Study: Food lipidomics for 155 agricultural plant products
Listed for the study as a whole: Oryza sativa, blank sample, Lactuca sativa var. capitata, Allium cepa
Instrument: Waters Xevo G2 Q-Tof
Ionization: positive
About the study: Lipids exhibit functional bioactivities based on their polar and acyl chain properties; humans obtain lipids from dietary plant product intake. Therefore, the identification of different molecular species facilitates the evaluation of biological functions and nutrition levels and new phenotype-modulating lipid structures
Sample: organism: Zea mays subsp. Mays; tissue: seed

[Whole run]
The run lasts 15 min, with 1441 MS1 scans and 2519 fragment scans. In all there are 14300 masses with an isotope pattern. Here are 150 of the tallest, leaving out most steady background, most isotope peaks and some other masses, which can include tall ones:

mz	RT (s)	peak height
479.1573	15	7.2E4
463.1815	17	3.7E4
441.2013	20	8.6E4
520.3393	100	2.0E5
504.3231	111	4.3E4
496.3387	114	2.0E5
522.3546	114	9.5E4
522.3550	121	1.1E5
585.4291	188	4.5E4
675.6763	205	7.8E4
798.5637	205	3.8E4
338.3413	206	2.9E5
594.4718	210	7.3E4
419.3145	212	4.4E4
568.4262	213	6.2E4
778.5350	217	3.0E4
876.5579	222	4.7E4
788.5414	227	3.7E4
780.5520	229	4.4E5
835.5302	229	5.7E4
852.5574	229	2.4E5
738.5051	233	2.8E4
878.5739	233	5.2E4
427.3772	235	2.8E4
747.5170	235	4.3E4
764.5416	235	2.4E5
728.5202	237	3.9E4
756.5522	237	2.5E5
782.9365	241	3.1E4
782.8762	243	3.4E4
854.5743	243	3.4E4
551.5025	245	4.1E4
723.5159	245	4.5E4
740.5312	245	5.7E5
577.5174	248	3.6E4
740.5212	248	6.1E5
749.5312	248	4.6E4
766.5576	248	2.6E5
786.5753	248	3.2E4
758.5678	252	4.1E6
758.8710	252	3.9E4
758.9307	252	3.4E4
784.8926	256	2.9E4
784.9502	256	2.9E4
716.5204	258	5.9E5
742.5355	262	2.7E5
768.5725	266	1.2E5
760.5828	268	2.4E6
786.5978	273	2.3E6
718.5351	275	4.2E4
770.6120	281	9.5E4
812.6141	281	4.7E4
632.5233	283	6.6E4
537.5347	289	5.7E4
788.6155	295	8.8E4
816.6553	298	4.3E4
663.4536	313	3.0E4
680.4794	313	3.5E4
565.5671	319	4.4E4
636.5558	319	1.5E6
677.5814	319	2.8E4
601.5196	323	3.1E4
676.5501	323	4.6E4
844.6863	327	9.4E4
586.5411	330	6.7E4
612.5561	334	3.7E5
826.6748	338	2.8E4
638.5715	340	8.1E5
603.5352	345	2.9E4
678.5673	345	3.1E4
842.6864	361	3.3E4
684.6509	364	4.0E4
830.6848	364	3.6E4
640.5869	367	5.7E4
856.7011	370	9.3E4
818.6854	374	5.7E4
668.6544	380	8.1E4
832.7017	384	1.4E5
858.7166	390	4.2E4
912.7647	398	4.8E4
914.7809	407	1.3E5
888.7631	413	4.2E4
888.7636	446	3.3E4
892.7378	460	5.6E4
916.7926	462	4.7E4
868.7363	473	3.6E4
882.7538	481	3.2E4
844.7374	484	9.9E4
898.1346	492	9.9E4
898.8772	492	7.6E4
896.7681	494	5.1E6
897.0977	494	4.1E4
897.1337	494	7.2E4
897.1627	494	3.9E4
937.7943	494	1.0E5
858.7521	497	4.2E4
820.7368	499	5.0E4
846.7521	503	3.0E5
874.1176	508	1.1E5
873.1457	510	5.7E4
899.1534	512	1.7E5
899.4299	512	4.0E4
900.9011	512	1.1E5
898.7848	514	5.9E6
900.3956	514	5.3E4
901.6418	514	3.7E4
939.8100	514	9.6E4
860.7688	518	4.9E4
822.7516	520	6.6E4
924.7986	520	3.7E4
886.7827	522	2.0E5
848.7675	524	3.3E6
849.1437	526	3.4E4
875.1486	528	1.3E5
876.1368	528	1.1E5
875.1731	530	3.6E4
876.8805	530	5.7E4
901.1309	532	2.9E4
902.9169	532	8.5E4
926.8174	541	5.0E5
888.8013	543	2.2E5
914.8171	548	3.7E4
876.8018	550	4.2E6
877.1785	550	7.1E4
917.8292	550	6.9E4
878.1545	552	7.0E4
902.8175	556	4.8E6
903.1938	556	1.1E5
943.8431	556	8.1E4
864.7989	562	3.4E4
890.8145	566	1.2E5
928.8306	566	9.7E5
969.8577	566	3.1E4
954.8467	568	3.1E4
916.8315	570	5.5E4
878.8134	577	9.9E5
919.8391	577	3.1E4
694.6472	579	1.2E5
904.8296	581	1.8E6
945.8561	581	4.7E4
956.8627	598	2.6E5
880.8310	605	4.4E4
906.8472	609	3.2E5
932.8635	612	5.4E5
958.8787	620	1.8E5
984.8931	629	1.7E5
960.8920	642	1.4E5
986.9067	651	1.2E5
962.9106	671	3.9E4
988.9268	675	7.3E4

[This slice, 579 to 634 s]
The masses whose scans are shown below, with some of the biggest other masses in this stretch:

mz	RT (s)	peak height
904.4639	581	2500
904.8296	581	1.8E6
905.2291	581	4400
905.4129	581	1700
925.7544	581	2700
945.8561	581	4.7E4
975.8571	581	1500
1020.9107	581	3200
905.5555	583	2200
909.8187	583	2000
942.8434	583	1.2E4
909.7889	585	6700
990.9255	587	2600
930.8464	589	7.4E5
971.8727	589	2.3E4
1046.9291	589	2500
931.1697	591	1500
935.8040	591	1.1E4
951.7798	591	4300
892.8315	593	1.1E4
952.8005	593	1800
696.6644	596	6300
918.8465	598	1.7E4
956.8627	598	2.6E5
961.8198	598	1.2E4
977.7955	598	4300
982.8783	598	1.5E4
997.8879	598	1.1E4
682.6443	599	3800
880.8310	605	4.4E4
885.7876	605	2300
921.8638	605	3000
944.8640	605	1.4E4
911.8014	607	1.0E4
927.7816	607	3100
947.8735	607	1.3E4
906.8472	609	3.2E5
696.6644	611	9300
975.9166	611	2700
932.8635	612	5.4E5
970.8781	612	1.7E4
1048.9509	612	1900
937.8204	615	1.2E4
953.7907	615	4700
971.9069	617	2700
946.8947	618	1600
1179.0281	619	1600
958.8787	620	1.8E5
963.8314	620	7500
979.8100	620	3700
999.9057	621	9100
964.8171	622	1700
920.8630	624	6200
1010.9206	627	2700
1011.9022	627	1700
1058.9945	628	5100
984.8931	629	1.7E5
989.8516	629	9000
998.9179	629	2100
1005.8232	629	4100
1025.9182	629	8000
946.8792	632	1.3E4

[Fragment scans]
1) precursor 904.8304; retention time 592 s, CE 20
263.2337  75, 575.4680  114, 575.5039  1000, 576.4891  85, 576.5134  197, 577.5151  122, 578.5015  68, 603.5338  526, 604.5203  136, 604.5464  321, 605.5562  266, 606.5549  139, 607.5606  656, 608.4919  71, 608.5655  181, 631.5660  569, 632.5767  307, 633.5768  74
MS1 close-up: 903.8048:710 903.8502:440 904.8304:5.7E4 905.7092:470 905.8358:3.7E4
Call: Level 3: TG 54:2 | C57H106O6 | [M+NH4]+.

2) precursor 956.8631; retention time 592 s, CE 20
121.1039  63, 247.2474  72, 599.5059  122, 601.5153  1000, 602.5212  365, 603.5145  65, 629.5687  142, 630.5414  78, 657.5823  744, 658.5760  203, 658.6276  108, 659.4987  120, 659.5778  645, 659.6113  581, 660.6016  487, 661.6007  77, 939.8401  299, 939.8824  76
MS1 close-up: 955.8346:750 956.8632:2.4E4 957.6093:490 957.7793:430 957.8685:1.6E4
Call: The ion is C61H114NO6+. Class: Glycerolipids.

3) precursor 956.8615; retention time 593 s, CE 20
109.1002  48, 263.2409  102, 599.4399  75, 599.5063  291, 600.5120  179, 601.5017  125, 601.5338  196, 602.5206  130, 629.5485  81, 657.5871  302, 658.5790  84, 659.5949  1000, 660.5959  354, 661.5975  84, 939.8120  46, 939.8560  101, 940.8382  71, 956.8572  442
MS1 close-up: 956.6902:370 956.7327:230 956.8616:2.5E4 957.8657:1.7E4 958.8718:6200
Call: The ion is C61H114NO6+. Class: Glycerolipids.

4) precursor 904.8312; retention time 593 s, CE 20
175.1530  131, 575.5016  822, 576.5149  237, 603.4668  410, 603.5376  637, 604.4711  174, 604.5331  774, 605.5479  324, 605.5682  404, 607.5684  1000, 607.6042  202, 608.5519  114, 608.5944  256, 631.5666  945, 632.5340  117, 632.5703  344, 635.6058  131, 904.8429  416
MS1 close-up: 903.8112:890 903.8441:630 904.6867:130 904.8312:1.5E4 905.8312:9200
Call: The ion is C57H110NO6+. Class: Glycerolipids.

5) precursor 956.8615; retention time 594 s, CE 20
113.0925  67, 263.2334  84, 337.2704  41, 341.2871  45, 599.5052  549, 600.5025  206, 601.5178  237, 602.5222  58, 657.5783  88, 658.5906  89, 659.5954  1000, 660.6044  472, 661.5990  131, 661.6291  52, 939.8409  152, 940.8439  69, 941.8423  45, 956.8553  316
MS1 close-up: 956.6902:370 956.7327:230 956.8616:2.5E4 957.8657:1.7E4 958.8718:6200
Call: Peaks explained: 659.5954 C43H79O4+, 601.5178 C39H69O4+, 599.5052 C39H67O4+. The ion is C61H114NO6+. Class: Glycerolipids.

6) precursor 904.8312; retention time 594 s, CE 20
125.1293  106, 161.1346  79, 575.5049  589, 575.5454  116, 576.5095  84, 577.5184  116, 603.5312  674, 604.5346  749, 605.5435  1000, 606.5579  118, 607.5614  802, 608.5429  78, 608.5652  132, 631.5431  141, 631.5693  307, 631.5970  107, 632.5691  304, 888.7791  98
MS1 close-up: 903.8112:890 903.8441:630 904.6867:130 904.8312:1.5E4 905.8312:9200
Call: Level 3: TG 54:2 | C57H106O6 | [M+NH4]+.

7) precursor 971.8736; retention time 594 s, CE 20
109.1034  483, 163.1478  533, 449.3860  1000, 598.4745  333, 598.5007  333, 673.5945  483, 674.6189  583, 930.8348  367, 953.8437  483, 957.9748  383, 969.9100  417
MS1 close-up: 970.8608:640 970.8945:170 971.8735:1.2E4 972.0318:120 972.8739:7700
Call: The ion is C61H115N2O6+. Another ion of the same compound would help confirm this.

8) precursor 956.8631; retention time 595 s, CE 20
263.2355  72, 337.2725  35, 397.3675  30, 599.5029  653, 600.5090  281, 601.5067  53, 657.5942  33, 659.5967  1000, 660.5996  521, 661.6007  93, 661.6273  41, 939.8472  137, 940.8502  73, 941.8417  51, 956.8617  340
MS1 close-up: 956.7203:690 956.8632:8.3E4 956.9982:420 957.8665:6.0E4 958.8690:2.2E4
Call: Level 3: TG 58:4 | C61H110O6 | [M+NH4]+.

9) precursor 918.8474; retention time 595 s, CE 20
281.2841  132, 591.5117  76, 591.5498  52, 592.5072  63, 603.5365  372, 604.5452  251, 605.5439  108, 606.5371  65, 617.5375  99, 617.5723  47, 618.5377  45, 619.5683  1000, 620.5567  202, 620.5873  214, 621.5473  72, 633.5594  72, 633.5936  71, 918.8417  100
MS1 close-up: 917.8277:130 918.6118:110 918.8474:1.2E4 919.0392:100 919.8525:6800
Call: Assigned ions: 621.5473 C39H73O5+, 619.5683 C40H75O4+, 603.5365 C39H71O4+, 281.2841 C19H37O+. Level 3: TG 55:2 | C58H108O6 | [M+NH4]+.

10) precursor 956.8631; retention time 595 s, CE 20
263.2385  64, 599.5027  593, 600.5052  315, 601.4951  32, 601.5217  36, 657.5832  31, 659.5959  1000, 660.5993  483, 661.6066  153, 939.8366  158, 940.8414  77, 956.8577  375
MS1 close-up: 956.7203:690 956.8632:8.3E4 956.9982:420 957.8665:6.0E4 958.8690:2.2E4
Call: Lipid: TG 58:4 (C61H110O6, [M+NH4]+).

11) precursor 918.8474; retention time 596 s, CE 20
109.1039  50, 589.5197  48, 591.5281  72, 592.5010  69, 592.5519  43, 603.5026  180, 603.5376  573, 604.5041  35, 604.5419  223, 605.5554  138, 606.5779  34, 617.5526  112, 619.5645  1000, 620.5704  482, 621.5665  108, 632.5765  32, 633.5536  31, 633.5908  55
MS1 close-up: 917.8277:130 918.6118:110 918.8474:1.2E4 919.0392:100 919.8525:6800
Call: Peaks explained: 619.5645 C40H75O4+, 617.5526 C40H73O4+, 603.5376 C39H71O4+, 589.5197 C38H69O4+. triacylglycerol; TG 55:2; C58H108O6; [M+NH4]+.

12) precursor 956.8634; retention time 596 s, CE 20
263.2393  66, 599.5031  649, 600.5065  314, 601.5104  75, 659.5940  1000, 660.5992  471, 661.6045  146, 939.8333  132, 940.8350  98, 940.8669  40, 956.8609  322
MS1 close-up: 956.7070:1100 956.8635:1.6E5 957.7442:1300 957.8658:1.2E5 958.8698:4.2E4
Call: triacylglycerol; TG 58:4; C61H110O6; [M+NH4]+.

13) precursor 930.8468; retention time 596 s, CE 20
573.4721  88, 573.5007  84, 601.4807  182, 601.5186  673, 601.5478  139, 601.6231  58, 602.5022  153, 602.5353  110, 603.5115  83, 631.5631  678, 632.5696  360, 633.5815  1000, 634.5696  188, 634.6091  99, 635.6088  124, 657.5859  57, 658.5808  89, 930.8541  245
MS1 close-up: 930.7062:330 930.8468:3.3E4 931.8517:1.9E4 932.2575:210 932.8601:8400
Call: Fragments: 633.5815 C41H77O4+, 631.5631 C41H75O4+, 602.5353 C35H72NO6+, 601.5186 C39H69O4+. triacylglycerol; TG 56:3; C59H108O6; [M+NH4]+.

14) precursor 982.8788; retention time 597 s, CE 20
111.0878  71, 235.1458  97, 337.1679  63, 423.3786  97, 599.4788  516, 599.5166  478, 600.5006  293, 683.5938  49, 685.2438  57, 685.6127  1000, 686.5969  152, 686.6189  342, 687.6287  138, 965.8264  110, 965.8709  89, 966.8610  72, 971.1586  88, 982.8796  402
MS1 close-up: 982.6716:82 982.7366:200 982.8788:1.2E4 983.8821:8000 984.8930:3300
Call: The ion is C63H116NO6+. Class: Glycerolipids. A better scan would help confirm this.

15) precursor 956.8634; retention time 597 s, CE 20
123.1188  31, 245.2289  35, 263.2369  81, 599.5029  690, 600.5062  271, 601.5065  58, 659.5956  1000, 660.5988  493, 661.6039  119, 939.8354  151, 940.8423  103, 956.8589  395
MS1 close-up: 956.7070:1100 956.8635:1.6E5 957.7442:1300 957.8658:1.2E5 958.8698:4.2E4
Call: [M+NH4]+ of TG 58:4, C61H110O6 (rule-based lipid annotation).

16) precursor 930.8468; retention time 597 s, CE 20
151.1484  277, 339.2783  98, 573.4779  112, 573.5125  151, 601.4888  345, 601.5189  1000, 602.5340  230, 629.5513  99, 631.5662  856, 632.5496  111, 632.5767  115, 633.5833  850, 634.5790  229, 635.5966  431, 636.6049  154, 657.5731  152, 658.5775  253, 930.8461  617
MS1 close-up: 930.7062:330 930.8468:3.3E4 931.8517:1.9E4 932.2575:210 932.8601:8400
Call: Peaks explained: 633.5833 C41H77O4+, 631.5662 C41H75O4+, 601.5189 C39H69O4+. The ion is C59H112NO6+. Class: Glycerolipids.

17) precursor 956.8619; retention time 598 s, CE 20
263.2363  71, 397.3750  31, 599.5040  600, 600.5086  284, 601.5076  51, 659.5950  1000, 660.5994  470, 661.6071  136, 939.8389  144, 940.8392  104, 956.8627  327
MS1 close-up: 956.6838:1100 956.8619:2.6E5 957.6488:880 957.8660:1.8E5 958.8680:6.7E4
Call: Lipid: TG 58:4 (C61H110O6, [M+NH4]+).

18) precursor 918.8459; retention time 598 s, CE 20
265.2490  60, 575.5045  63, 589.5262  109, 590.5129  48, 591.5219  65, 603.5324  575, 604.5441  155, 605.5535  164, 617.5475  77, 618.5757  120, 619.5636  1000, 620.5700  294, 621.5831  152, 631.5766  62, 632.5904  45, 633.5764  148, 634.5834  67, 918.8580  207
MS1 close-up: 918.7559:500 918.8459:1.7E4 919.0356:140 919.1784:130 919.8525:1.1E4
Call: Peaks explained: 621.5831 C40H77O4+, 619.5636 C40H75O4+, 605.5535 C39H73O4+, 603.5324 C39H71O4+. Lipid: TG 55:2 (C58H108O6, [M+NH4]+).

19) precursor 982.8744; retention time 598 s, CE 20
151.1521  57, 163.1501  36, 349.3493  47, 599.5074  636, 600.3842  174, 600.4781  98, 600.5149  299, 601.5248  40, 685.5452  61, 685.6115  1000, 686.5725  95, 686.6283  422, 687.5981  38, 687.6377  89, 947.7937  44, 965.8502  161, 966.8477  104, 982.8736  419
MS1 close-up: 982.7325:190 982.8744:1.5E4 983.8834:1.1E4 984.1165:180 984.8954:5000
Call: The ion is C63H116NO6+. Class: Glycerolipids.

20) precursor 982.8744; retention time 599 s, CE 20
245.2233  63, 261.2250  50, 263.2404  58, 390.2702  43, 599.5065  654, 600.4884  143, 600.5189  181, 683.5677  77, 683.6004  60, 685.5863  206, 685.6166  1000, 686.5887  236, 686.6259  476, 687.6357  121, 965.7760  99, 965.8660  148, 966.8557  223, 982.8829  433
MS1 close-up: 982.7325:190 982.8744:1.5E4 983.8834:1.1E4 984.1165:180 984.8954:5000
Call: Assigned ions: 686.6259 C41H84NO6+, 685.6166 C45H81O4+, 599.5065 C39H67O4+. The ion is C63H116NO6+. Class: Glycerolipids.

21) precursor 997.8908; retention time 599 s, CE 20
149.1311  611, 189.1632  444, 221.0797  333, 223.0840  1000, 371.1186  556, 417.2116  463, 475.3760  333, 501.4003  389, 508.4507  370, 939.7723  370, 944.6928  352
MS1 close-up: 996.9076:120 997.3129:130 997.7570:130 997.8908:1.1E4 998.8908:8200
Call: The ion is C63H117N2O6+. Another ion of the same compound would help confirm this.

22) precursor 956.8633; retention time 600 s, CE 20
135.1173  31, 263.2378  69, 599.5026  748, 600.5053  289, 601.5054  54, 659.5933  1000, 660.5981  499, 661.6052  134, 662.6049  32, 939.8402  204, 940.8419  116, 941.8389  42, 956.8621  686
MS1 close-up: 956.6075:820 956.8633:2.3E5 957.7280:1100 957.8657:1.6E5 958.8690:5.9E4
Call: [M+NH4]+ of TG 58:4, C61H110O6 (rule-based lipid annotation).

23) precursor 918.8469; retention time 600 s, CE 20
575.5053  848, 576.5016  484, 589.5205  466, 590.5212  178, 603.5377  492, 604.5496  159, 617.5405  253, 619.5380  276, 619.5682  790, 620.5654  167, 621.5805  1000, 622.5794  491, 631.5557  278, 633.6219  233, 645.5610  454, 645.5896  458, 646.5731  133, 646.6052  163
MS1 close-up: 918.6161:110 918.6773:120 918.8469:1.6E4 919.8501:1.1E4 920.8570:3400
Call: Assigned ions: 622.5794 C39H76NO4+, 621.5805 C40H77O4+, 619.5682 C40H75O4+, 603.5377 C39H71O4+, 576.5016 C36H66NO4+, 575.5053 C37H67O4+. The ion is C58H112NO6+. Class: Glycerolipids.

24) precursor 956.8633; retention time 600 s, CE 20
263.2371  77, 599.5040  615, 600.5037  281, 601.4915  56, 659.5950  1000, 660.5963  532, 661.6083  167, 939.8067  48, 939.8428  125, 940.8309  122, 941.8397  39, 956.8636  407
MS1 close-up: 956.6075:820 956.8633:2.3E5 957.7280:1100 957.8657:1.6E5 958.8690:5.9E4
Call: The ion is C61H114NO6+. Class: Glycerolipids.

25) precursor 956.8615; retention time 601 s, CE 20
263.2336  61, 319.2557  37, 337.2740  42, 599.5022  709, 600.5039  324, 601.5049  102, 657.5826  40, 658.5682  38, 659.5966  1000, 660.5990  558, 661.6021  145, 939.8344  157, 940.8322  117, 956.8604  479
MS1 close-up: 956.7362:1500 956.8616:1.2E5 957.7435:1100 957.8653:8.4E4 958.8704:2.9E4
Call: Level 3: TG 58:4 | C61H110O6 | [M+NH4]+.

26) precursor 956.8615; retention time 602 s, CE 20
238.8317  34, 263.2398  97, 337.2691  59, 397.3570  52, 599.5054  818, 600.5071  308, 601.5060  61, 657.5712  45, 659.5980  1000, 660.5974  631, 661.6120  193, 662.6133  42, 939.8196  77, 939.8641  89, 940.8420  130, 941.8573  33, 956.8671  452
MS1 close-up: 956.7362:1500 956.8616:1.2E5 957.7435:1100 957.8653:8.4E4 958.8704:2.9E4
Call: Level 3: TG 58:4 | C61H110O6 | [M+NH4]+.

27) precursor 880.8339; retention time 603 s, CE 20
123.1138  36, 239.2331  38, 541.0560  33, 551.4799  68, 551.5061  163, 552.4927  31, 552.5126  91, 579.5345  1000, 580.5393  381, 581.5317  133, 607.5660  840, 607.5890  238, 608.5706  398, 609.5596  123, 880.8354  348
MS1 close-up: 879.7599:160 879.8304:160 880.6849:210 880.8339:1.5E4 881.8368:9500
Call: Fragment formulas: 607.5660 C39H75O4+, 579.5345 C37H71O4+, 551.5061 C35H67O4+. Tentative composition C55H110NO6+.

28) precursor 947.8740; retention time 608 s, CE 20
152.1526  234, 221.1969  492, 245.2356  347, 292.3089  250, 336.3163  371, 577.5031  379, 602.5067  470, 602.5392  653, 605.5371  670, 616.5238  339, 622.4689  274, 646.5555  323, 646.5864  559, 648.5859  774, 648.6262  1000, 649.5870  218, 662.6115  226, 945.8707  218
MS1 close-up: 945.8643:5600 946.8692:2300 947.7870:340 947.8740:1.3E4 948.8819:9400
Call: The ion is C59H115N2O6+. Another ion of the same compound would help confirm this.

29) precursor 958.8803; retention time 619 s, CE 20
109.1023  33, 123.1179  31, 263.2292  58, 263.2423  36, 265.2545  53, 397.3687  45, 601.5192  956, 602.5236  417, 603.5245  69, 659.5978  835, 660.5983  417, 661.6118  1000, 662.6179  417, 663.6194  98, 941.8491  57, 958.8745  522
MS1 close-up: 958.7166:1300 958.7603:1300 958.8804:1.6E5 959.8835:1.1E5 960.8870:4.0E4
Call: Level 3: TG 58:3 | C61H112O6 | [M+NH4]+.

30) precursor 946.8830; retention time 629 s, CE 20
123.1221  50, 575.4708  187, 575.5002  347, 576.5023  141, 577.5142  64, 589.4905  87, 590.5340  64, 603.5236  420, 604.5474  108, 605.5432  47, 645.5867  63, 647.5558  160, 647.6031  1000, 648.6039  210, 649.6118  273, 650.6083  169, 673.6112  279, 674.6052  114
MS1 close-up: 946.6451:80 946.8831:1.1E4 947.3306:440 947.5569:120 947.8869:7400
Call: The ion is C60H116NO6+. Class: Glycerolipids. A better scan would help confirm this.

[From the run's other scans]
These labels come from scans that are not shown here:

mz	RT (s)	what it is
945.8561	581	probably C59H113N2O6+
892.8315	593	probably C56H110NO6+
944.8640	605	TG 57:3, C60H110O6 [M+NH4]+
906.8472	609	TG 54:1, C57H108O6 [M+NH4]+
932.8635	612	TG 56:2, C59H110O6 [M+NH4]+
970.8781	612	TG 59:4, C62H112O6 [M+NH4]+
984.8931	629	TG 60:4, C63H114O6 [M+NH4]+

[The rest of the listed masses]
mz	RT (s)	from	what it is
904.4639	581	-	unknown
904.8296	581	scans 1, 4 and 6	TG 54:2, C57H106O6 [M+NH4]+
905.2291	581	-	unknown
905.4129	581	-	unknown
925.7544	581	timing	probably [M+K]+ of the molecule that gives 904.8296 (TG 54:2)
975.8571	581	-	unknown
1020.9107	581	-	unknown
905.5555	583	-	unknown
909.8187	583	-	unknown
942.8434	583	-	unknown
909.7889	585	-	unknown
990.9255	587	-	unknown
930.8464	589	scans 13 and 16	TG 56:3, C59H108O6 [M+NH4]+
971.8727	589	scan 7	probably C61H115N2O6+
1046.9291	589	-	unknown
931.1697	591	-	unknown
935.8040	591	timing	probably [M+Na]+ of the molecule that gives 930.8464 (TG 56:3)
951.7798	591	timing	probably [M+K]+ of the molecule that gives 930.8464 (TG 56:3)
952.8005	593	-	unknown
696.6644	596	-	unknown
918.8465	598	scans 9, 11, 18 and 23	TG 55:2, C58H108O6 [M+NH4]+
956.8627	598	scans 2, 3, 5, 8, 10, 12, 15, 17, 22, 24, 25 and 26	TG 58:4, C61H110O6 [M+NH4]+
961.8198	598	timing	probably [M+Na]+ of the molecule that gives 956.8627 (TG 58:4)
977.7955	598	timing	probably [M+K]+ of the molecule that gives 956.8627 (TG 58:4)
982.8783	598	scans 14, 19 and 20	probably C63H116NO6+
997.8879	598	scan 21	probably C63H117N2O6+
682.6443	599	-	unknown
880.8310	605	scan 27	tentatively C55H110NO6+
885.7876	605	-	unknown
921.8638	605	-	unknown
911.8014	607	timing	probably [M+Na]+ of the molecule that gives 906.8472 (TG 54:1)
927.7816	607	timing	probably [M+K]+ of the molecule that gives 906.8472 (TG 54:1)
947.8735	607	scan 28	probably C59H115N2O6+
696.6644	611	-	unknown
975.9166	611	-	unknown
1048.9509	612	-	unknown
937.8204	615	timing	probably [M+Na]+ of the molecule that gives 932.8635 (TG 56:2)
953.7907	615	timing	probably [M+K]+ of the molecule that gives 932.8635 (TG 56:2)
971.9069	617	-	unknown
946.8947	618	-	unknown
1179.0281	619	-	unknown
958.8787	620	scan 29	TG 58:3, C61H112O6 [M+NH4]+
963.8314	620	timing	probably [M+Na]+ of the molecule that gives 958.8787 (TG 58:3)
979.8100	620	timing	probably [M+K]+ of the molecule that gives 958.8787 (TG 58:3)
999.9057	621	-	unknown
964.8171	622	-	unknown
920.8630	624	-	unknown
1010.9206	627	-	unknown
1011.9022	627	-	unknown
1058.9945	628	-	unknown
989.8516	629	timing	probably [M+Na]+ of the molecule that gives 984.8931 (TG 60:4)
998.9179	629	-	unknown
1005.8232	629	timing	probably [M+K]+ of the molecule that gives 984.8931 (TG 60:4)
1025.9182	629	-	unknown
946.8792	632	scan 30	probably C60H116NO6+

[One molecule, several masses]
- At 581 s, 2 masses probably come from one molecule, TG 54:2 (C57H106O6): 904.8296 [M+NH4]+ and 925.7544 [M+K]+.
- At 589 s, 3 masses probably come from one molecule, TG 56:3 (C59H108O6): 930.8464 [M+NH4]+, 935.8040 [M+Na]+ and 951.7798 [M+K]+.
- At 598 s, 3 masses probably come from one molecule, TG 58:4 (C61H110O6): 956.8627 [M+NH4]+, 961.8198 [M+Na]+ and 977.7955 [M+K]+.
- At 609 s, 3 masses probably come from one molecule, TG 54:1 (C57H108O6): 906.8472 [M+NH4]+, 911.8014 [M+Na]+ and 927.7816 [M+K]+.
- At 612 s, 3 masses probably come from one molecule, TG 56:2 (C59H110O6): 932.8635 [M+NH4]+, 937.8204 [M+Na]+ and 953.7907 [M+K]+.
- At 620 s, 3 masses probably come from one molecule, TG 58:3 (C61H112O6): 958.8787 [M+NH4]+, 963.8314 [M+Na]+ and 979.8100 [M+K]+.
- At 629 s, 3 masses probably come from one molecule, TG 60:4 (C63H114O6): 984.8931 [M+NH4]+, 989.8516 [M+Na]+ and 1005.8232 [M+K]+.